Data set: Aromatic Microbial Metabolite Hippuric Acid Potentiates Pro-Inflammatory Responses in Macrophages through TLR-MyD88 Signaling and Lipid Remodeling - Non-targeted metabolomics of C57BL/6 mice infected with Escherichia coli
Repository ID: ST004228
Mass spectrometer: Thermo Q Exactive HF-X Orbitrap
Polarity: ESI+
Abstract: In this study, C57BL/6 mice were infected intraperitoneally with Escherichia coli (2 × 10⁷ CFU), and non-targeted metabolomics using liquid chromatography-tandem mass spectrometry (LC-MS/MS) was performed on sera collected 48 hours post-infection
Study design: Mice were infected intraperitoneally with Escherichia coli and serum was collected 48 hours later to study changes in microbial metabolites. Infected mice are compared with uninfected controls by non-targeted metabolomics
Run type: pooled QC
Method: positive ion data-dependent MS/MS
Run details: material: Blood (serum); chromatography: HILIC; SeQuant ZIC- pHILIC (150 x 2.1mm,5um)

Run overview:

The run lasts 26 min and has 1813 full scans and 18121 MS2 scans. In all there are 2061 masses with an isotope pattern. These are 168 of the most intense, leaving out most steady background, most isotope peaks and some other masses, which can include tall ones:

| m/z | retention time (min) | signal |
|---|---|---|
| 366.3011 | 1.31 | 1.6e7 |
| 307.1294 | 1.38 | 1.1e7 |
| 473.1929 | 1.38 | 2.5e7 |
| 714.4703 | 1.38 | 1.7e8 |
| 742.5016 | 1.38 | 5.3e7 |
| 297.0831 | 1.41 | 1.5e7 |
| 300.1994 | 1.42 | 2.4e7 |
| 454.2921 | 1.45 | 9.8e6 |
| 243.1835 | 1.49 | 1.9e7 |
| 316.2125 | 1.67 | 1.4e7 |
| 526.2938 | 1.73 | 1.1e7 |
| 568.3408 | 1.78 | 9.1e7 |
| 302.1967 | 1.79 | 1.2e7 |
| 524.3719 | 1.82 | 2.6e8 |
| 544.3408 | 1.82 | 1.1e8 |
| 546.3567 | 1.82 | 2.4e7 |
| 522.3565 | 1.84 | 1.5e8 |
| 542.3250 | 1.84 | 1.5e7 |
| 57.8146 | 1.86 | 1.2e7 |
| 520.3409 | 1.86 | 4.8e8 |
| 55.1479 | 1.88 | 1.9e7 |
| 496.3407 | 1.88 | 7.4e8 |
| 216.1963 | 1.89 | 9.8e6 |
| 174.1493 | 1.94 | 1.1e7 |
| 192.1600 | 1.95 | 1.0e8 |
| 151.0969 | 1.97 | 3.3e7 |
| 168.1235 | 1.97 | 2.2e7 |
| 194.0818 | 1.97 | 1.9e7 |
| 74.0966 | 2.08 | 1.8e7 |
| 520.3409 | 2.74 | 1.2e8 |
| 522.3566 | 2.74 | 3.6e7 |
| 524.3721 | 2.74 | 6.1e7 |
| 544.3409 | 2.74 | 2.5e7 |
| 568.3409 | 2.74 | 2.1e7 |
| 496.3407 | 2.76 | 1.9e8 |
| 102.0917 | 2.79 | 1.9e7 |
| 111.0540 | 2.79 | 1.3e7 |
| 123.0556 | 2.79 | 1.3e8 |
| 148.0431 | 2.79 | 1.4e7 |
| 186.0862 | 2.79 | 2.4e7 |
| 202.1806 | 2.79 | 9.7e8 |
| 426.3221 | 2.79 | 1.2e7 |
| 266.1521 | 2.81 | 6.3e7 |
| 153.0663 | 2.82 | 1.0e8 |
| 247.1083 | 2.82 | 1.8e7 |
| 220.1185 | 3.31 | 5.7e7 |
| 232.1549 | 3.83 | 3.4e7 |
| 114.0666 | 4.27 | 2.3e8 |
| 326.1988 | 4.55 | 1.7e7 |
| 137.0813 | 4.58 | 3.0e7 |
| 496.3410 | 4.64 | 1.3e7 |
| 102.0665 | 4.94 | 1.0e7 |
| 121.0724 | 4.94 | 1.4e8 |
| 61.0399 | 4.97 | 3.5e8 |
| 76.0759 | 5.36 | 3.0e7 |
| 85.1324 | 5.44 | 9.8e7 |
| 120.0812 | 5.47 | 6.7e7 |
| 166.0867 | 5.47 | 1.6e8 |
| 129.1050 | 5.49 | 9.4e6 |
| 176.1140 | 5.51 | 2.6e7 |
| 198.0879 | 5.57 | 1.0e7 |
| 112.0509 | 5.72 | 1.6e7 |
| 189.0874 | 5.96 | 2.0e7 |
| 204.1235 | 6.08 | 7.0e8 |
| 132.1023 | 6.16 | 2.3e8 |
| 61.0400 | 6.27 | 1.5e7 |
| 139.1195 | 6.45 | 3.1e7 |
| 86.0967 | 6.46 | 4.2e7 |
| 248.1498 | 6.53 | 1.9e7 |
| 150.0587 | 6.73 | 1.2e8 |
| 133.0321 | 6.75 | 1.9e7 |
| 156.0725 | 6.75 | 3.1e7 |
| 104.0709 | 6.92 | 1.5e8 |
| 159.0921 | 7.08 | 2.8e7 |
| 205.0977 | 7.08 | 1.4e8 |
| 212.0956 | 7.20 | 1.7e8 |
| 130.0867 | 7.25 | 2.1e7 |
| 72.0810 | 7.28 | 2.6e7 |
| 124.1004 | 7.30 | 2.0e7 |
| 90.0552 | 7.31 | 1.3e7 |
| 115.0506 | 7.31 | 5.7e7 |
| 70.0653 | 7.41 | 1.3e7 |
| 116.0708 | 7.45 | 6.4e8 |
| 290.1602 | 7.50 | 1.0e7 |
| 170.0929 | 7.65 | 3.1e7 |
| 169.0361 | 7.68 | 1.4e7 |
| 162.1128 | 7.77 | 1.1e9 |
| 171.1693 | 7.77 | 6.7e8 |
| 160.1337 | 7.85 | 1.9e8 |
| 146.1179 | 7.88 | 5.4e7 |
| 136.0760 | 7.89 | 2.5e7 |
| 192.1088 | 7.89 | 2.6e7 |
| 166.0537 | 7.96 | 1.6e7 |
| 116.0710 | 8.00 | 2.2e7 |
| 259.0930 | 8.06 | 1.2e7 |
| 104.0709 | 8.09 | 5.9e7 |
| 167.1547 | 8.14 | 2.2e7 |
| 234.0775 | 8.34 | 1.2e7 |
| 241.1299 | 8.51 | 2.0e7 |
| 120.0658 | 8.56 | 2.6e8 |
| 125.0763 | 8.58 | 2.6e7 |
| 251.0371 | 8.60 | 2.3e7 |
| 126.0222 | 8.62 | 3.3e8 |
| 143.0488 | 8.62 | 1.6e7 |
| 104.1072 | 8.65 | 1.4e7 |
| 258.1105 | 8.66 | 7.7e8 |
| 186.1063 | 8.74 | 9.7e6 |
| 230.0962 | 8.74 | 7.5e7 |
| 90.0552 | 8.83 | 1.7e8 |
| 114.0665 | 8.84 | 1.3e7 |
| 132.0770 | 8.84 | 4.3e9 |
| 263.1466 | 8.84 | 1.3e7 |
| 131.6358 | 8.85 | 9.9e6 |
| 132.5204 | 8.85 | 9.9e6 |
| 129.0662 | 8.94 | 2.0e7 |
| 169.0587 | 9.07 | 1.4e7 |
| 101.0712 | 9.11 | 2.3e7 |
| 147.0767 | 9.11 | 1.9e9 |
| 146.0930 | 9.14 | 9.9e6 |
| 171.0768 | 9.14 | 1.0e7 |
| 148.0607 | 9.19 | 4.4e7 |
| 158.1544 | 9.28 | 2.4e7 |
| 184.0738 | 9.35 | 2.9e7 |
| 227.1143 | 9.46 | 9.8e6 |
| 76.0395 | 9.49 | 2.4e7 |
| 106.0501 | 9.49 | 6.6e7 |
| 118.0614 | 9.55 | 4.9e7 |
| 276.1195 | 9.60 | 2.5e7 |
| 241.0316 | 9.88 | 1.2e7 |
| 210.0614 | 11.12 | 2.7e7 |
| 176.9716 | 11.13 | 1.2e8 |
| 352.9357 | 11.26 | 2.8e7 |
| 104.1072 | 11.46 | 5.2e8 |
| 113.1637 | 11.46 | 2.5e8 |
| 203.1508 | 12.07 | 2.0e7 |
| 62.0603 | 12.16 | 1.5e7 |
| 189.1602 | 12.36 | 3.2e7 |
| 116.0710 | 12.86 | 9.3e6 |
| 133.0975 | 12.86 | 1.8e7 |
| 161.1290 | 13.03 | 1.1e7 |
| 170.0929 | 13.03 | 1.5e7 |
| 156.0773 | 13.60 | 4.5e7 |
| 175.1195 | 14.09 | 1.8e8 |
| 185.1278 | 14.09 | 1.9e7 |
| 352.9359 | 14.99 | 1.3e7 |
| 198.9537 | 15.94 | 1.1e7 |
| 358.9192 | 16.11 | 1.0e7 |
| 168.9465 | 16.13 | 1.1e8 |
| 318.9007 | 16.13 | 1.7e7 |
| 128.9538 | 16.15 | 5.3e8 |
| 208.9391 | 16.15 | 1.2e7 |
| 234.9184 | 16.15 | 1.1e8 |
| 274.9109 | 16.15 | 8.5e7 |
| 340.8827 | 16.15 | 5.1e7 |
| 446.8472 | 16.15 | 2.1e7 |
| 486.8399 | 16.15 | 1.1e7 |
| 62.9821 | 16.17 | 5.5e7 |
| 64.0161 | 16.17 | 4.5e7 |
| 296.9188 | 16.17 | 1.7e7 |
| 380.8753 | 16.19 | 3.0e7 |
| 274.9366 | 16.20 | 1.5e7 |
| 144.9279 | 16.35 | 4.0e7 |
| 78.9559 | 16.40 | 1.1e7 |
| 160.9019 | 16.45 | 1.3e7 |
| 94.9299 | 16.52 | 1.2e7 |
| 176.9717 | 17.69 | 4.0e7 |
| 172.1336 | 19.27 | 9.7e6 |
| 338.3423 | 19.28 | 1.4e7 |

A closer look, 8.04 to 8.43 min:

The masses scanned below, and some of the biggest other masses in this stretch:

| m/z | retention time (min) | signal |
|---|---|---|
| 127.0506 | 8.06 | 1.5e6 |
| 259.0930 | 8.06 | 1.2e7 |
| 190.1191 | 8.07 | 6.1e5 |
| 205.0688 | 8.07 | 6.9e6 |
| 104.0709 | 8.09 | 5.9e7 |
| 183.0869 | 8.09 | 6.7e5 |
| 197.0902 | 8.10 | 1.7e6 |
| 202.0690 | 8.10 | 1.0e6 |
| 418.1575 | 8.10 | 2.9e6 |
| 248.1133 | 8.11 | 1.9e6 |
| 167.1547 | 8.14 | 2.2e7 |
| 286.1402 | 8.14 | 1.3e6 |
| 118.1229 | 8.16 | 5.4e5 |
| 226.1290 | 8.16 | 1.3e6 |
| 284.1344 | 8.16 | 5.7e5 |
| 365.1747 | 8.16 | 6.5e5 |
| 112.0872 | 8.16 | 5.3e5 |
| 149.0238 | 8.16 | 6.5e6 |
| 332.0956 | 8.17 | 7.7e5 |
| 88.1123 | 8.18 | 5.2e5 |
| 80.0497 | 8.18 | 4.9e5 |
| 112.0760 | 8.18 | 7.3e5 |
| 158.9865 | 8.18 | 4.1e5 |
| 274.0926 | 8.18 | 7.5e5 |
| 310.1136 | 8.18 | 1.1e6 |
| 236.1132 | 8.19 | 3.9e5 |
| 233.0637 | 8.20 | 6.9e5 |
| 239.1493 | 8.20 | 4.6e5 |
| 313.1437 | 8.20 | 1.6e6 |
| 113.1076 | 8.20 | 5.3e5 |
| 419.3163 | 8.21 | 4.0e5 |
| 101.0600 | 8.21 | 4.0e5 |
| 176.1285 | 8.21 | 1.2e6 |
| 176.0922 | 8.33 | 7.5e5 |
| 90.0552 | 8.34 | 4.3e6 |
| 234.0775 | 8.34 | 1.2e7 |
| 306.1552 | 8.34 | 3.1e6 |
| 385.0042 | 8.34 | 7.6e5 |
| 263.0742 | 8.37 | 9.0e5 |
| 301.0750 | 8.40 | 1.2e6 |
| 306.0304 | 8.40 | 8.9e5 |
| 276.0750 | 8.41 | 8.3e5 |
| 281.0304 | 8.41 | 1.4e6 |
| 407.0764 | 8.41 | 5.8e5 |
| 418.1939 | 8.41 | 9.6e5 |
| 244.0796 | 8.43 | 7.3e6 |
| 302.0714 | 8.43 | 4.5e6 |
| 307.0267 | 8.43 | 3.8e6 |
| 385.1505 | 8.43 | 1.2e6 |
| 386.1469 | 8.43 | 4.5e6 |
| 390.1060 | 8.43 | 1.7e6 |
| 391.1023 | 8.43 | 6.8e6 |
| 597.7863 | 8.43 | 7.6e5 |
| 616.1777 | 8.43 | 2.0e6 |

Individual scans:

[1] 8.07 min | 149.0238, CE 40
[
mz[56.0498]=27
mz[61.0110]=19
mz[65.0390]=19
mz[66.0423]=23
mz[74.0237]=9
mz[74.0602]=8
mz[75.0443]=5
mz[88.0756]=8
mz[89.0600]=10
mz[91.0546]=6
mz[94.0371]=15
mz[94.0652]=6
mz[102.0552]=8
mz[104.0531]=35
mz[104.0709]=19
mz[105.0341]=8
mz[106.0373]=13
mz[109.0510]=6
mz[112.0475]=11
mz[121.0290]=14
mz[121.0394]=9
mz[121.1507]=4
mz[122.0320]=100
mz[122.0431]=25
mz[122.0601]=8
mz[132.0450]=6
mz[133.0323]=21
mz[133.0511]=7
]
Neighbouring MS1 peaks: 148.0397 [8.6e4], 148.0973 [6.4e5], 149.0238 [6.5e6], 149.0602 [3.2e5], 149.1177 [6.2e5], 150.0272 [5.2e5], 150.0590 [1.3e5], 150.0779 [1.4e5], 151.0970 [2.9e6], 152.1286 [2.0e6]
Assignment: Losses from the precursor: CO to 121.0290. Tentative composition C8H5O3+. Much of the strong signal is not assigned to this ion.

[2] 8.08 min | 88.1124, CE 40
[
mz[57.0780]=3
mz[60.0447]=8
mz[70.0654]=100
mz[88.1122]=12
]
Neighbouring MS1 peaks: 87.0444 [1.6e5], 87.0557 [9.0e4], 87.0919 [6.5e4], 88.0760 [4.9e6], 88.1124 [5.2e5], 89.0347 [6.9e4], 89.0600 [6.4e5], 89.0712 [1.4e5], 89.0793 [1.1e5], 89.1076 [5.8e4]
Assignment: Composition C5H14N+; not identified further. The spectrum may be mixed.

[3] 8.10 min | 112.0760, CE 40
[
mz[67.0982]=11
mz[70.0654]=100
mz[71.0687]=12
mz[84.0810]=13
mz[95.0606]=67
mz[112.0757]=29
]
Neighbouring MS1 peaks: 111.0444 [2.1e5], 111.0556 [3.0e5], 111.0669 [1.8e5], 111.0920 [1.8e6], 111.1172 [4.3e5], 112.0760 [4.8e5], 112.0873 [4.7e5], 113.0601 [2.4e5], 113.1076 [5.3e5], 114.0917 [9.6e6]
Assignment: Losses from the precursor: C2H2O to 70.0654. Ion C6H10NO+, likely [M+H]+ of C6H9NO; structure open. Confidence 0.79. The spectrum may be mixed.
Possible structures for C6H9NO [M+H]+ (probability): Cc1nc(C)c(C)o1 (0.41); N-buta-1,2-dienylacetamide, CC=C=CNC(C)=O (0.03); none of these (0.56)

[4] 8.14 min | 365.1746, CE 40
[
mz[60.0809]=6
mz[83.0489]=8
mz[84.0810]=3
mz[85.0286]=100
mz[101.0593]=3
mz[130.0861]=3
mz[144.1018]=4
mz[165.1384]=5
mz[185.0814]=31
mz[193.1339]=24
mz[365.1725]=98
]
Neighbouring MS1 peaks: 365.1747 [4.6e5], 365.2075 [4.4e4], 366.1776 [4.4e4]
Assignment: Small ions: 85.0286 C4H5O2+, 60.0809 C3H10N+. Candidate ion formulas, none certain: C15H29N2O6S+ 0.35. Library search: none.

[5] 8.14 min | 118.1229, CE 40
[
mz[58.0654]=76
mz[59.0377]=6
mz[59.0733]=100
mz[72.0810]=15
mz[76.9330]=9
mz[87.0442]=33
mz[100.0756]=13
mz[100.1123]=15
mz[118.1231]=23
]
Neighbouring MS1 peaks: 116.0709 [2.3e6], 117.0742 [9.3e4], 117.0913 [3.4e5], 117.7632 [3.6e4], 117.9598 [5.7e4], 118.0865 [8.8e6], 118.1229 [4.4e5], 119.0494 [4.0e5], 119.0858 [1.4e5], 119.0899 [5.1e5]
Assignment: [M+H]+ of C6H15NO, probably N,N-Diethylethanolamine, CCN(CC)CCO. Confidence 0.83. Likely class: Organonitrogen compounds. The spectrum may be mixed.
Possible structures for C6H15NO [M+H]+ (probability): N,N-Diethylethanolamine, CCN(CC)CCO (0.83); none of these (0.17)

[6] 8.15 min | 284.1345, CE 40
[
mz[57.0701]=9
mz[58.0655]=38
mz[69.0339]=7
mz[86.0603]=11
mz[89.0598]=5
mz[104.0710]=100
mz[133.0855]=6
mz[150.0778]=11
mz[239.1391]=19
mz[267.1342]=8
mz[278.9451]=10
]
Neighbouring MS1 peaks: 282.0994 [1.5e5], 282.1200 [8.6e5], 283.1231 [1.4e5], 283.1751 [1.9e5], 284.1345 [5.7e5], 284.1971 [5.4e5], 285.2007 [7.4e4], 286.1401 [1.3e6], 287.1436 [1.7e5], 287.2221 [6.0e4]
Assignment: Losses from the precursor: C6H12O6 to 104.0710. Small ions: 104.0710 C4H10NO2+, 86.0603 C4H8NO+, 58.0655 C3H8N+, 57.0701 C4H9+. Candidate ion formulas, none certain: C10H22NO8+ 0.67. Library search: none.

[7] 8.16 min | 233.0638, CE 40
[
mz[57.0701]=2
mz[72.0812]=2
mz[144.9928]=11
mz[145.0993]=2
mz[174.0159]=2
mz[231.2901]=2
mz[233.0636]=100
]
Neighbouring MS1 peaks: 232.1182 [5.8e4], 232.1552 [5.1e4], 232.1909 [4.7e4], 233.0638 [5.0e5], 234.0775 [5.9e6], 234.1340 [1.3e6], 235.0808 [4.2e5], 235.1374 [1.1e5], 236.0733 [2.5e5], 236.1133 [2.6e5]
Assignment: No confident formula. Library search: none.

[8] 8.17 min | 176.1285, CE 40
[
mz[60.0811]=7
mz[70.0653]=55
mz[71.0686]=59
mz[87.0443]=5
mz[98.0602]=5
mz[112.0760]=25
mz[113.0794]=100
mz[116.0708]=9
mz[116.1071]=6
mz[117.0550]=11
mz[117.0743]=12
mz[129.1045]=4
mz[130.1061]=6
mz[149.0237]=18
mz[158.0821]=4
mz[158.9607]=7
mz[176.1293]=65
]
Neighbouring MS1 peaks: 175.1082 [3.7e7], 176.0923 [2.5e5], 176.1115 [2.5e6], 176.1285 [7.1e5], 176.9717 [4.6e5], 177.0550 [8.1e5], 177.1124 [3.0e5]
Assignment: Tentative composition C8H18NO3+. This scan alone may not settle the call. Much of the strong signal is not assigned to this ion. The spectrum may be mixed.

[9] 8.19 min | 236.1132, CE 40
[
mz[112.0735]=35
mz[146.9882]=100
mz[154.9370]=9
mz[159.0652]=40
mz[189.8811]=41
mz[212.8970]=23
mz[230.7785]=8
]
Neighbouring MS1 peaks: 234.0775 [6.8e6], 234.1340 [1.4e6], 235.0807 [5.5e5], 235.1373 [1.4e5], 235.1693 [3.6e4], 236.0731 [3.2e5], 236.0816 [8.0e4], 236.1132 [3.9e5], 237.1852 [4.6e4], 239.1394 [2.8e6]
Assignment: Tentative composition C9H18NO6+. The call may need more than this one scan. The spectrum may be mixed.

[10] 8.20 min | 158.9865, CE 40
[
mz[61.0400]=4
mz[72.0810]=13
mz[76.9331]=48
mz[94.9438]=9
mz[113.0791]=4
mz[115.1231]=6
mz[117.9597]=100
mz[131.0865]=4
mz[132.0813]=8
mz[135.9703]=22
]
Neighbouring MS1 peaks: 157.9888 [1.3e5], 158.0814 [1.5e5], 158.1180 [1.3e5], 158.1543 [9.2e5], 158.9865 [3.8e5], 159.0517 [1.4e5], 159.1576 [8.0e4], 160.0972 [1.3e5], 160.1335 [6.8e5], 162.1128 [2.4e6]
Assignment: Likely inorganic or metal-containing ion. Confidence 0.80. The spectrum may be mixed.

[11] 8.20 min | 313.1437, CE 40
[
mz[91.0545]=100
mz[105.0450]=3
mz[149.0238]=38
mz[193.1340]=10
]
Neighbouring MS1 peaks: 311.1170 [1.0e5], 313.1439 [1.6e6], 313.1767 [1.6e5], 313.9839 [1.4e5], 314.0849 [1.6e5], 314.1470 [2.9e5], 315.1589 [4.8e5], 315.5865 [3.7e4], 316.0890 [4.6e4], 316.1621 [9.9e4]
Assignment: [M+H]+ of C19H20O4; probably Benzyl butyl phthalate, CCCCOC(=O)c1ccccc1C(=O)OCc1ccccc1 or a near isomer. Confidence 0.86. Likely class: Benzene and substituted derivatives.

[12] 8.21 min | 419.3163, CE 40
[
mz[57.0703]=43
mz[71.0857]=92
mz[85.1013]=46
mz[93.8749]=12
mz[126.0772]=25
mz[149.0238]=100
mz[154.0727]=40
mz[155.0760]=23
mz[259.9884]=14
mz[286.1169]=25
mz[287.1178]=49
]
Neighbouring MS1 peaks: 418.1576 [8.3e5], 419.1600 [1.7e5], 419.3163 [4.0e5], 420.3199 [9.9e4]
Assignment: Ion C26H43O4+, likely [M+H]+ of C26H42O4; structure open. The call may need more than this one scan. Confidence 0.71.

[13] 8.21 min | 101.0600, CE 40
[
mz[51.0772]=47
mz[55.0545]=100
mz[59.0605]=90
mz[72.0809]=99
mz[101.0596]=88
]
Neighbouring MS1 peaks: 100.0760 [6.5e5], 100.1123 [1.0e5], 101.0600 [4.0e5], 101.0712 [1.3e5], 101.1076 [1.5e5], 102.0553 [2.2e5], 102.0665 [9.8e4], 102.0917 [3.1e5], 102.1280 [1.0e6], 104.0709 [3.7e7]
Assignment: Losses from the precursor: CH2O2 to 55.0545. Ion C5H9O2+, likely [M+H]+ of C5H8O2; structure open.

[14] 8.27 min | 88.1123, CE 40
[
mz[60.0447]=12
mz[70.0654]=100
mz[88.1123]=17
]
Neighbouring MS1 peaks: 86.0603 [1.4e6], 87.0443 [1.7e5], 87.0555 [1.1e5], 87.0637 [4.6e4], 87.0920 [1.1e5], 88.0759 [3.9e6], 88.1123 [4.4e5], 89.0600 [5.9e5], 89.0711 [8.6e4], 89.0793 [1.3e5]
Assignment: Composition C5H14N+; not identified further. The spectrum may be mixed.

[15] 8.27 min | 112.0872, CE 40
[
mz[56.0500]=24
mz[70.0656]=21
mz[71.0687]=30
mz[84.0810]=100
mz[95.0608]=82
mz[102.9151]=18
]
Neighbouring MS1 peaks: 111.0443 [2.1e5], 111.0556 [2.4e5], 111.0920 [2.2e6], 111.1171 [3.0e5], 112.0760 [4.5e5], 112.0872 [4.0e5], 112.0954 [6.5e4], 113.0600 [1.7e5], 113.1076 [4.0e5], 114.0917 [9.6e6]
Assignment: Losses from the precursor: NH3 to 95.0608. Small ions: 95.0608 C5H7N2+, 84.0810 C5H10N+, 70.0656 C4H8N+, 56.0500 C3H6N+. Candidate ion formulas, none certain: C5H10N3+ 0.95. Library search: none. The spectrum may be mixed.

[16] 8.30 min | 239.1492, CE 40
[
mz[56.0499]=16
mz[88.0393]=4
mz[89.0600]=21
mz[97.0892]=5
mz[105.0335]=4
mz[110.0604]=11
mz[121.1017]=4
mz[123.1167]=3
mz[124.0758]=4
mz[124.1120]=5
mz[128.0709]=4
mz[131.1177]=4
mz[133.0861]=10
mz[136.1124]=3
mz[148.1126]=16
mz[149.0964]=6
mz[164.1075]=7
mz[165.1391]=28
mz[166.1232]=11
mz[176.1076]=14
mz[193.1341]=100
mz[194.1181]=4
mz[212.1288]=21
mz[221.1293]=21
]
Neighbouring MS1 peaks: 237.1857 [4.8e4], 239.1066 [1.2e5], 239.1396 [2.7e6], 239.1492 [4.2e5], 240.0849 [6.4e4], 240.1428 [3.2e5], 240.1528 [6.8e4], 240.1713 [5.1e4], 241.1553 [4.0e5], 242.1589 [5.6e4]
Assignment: Small ions: 166.1232 C10H16NO+, 165.1391 C10H17N2+, 110.0604 C6H8NO+, 89.0600 C4H9O2+, 56.0499 C3H6N+. No confident formula. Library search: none. The spectrum may be mixed.

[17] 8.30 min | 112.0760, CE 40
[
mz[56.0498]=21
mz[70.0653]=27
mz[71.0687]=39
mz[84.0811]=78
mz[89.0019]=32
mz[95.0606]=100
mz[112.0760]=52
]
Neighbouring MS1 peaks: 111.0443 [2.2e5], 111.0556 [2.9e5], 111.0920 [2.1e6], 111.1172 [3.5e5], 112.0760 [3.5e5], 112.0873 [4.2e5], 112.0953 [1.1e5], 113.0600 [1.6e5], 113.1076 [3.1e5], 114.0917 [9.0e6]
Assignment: Losses from the precursor: CO to 84.0811. Composition C6H10NO+; not identified further. The spectrum may be mixed.

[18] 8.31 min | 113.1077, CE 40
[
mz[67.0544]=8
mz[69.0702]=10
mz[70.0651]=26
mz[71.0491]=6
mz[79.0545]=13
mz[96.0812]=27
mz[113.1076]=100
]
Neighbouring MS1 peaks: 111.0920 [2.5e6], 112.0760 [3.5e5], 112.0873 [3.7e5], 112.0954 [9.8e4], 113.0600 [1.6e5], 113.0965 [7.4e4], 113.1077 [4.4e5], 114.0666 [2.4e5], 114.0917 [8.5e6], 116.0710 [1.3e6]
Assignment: Ion C6H13N2+, likely [M+H]+ of C6H12N2; structure open. Confidence 0.86.

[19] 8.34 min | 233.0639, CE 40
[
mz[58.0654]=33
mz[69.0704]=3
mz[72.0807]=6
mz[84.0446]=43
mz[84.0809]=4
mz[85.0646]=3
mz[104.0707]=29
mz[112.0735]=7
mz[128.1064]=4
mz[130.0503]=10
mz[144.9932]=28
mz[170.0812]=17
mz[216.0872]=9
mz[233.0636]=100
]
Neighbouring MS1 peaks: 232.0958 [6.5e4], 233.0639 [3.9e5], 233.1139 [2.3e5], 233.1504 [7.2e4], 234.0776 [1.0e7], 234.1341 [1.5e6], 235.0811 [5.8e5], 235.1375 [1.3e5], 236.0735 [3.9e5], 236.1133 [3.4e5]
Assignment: Small ions: 130.0503 C5H8NO3+, 84.0446 C4H6NO+, 69.0704 C5H9+, 58.0654 C3H8N+. No confident formula. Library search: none.

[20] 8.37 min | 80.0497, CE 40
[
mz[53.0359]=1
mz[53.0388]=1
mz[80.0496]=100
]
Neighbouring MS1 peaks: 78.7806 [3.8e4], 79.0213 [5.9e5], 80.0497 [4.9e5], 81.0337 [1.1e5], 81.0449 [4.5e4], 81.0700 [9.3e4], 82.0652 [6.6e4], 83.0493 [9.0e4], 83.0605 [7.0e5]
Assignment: Losses from the precursor: HCN to 53.0388. Tentative composition C5H6N+. Confidence 0.88.

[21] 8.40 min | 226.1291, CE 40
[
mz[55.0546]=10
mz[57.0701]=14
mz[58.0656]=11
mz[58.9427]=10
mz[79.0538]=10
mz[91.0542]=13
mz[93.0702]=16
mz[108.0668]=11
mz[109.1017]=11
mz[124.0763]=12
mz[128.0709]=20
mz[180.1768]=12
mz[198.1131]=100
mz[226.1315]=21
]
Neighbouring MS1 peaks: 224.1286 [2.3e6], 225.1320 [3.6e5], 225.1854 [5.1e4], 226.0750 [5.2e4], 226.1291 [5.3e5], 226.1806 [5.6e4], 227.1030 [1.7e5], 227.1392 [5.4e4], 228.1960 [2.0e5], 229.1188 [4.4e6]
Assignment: Small ions: 79.0538 C6H7+, 58.0656 C3H8N+, 57.0701 C4H9+. No confident formula. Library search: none.

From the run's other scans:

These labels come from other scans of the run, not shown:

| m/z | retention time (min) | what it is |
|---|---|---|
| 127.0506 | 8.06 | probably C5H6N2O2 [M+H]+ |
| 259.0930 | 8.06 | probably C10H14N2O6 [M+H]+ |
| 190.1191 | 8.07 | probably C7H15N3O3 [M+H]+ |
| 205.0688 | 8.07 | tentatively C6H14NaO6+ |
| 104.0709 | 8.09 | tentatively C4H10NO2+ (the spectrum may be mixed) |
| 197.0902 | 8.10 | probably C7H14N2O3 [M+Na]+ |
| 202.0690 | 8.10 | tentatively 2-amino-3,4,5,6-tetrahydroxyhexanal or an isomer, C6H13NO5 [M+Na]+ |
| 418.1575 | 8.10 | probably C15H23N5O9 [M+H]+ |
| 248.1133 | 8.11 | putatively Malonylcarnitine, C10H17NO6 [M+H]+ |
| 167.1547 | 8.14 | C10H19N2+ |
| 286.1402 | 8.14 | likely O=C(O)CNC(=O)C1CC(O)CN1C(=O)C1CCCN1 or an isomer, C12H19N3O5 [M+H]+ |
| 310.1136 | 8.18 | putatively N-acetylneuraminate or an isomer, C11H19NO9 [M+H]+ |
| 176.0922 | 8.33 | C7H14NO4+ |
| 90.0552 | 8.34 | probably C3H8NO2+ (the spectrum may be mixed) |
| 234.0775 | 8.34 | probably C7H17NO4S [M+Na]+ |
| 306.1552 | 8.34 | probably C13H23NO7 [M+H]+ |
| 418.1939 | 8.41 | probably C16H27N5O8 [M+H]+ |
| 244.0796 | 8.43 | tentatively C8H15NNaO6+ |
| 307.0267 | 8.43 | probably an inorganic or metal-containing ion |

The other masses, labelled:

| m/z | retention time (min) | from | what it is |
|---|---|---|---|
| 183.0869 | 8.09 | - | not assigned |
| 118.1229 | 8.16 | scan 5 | likely N,N-Diethylethanolamine, C6H15NO [M+H]+ (the spectrum may be mixed), usually a lab contaminant |
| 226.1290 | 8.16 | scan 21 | not assigned |
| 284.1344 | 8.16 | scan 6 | not assigned |
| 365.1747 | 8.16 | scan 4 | not assigned |
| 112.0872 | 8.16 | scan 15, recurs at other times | not assigned (perhaps background, or a peak's tail) |
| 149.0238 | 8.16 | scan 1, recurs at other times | tentatively C8H5O3+ (the spectrum may be mixed) (perhaps background, or a peak's tail) |
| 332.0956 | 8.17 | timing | probably [M+Na]+ of the molecule that gives 310.1136 (putatively N-acetylneuraminate or an isomer) |
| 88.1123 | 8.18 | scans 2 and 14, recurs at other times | probably C5H14N+ (the spectrum may be mixed) (perhaps background, or a peak's tail) |
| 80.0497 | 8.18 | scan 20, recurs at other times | tentatively C5H6N+ (perhaps background, or a peak's tail) |
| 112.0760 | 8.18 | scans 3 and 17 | probably C6H9NO [M+H]+ (the spectrum may be mixed) |
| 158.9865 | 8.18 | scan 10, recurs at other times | probably an inorganic or metal-containing ion (perhaps background, or a peak's tail) |
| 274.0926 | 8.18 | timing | probably [M+H-2H2O]+ of the molecule that gives 310.1136 (putatively N-acetylneuraminate or an isomer) |
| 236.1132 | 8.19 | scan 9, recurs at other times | tentatively C9H18NO6+ (the spectrum may be mixed) (perhaps background, or a peak's tail) |
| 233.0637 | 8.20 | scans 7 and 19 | not assigned |
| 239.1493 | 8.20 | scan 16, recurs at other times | not assigned (perhaps background, or a peak's tail) |
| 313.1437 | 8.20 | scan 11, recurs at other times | likely Benzyl butyl phthalate or an isomer, C19H20O4 [M+H]+, usually a lab contaminant (perhaps background, or a peak's tail) |
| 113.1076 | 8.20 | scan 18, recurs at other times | probably C6H12N2 [M+H]+ (perhaps background, or a peak's tail) |
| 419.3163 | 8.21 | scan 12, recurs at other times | probably C26H42O4 [M+H]+ (perhaps background, or a peak's tail) |
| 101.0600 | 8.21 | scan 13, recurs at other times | probably C5H8O2 [M+H]+ (perhaps background, or a peak's tail) |
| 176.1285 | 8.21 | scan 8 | tentatively C8H18NO3+ (the spectrum may be mixed) |
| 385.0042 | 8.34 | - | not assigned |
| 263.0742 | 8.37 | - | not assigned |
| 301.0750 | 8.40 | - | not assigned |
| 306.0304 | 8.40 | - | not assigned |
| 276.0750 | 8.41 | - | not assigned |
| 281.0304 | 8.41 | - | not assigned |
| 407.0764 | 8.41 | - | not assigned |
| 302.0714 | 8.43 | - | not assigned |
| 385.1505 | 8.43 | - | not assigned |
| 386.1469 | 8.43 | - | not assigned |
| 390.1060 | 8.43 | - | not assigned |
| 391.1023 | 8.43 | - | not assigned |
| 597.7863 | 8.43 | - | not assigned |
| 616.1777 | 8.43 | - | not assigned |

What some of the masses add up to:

- At 8.18 min, 3 masses probably come from one molecule, putatively N-acetylneuraminate or an isomer (C11H19NO9): 310.1136 [M+H]+, 332.0956 [M+Na]+ and 274.0926 [M+H-2H2O]+.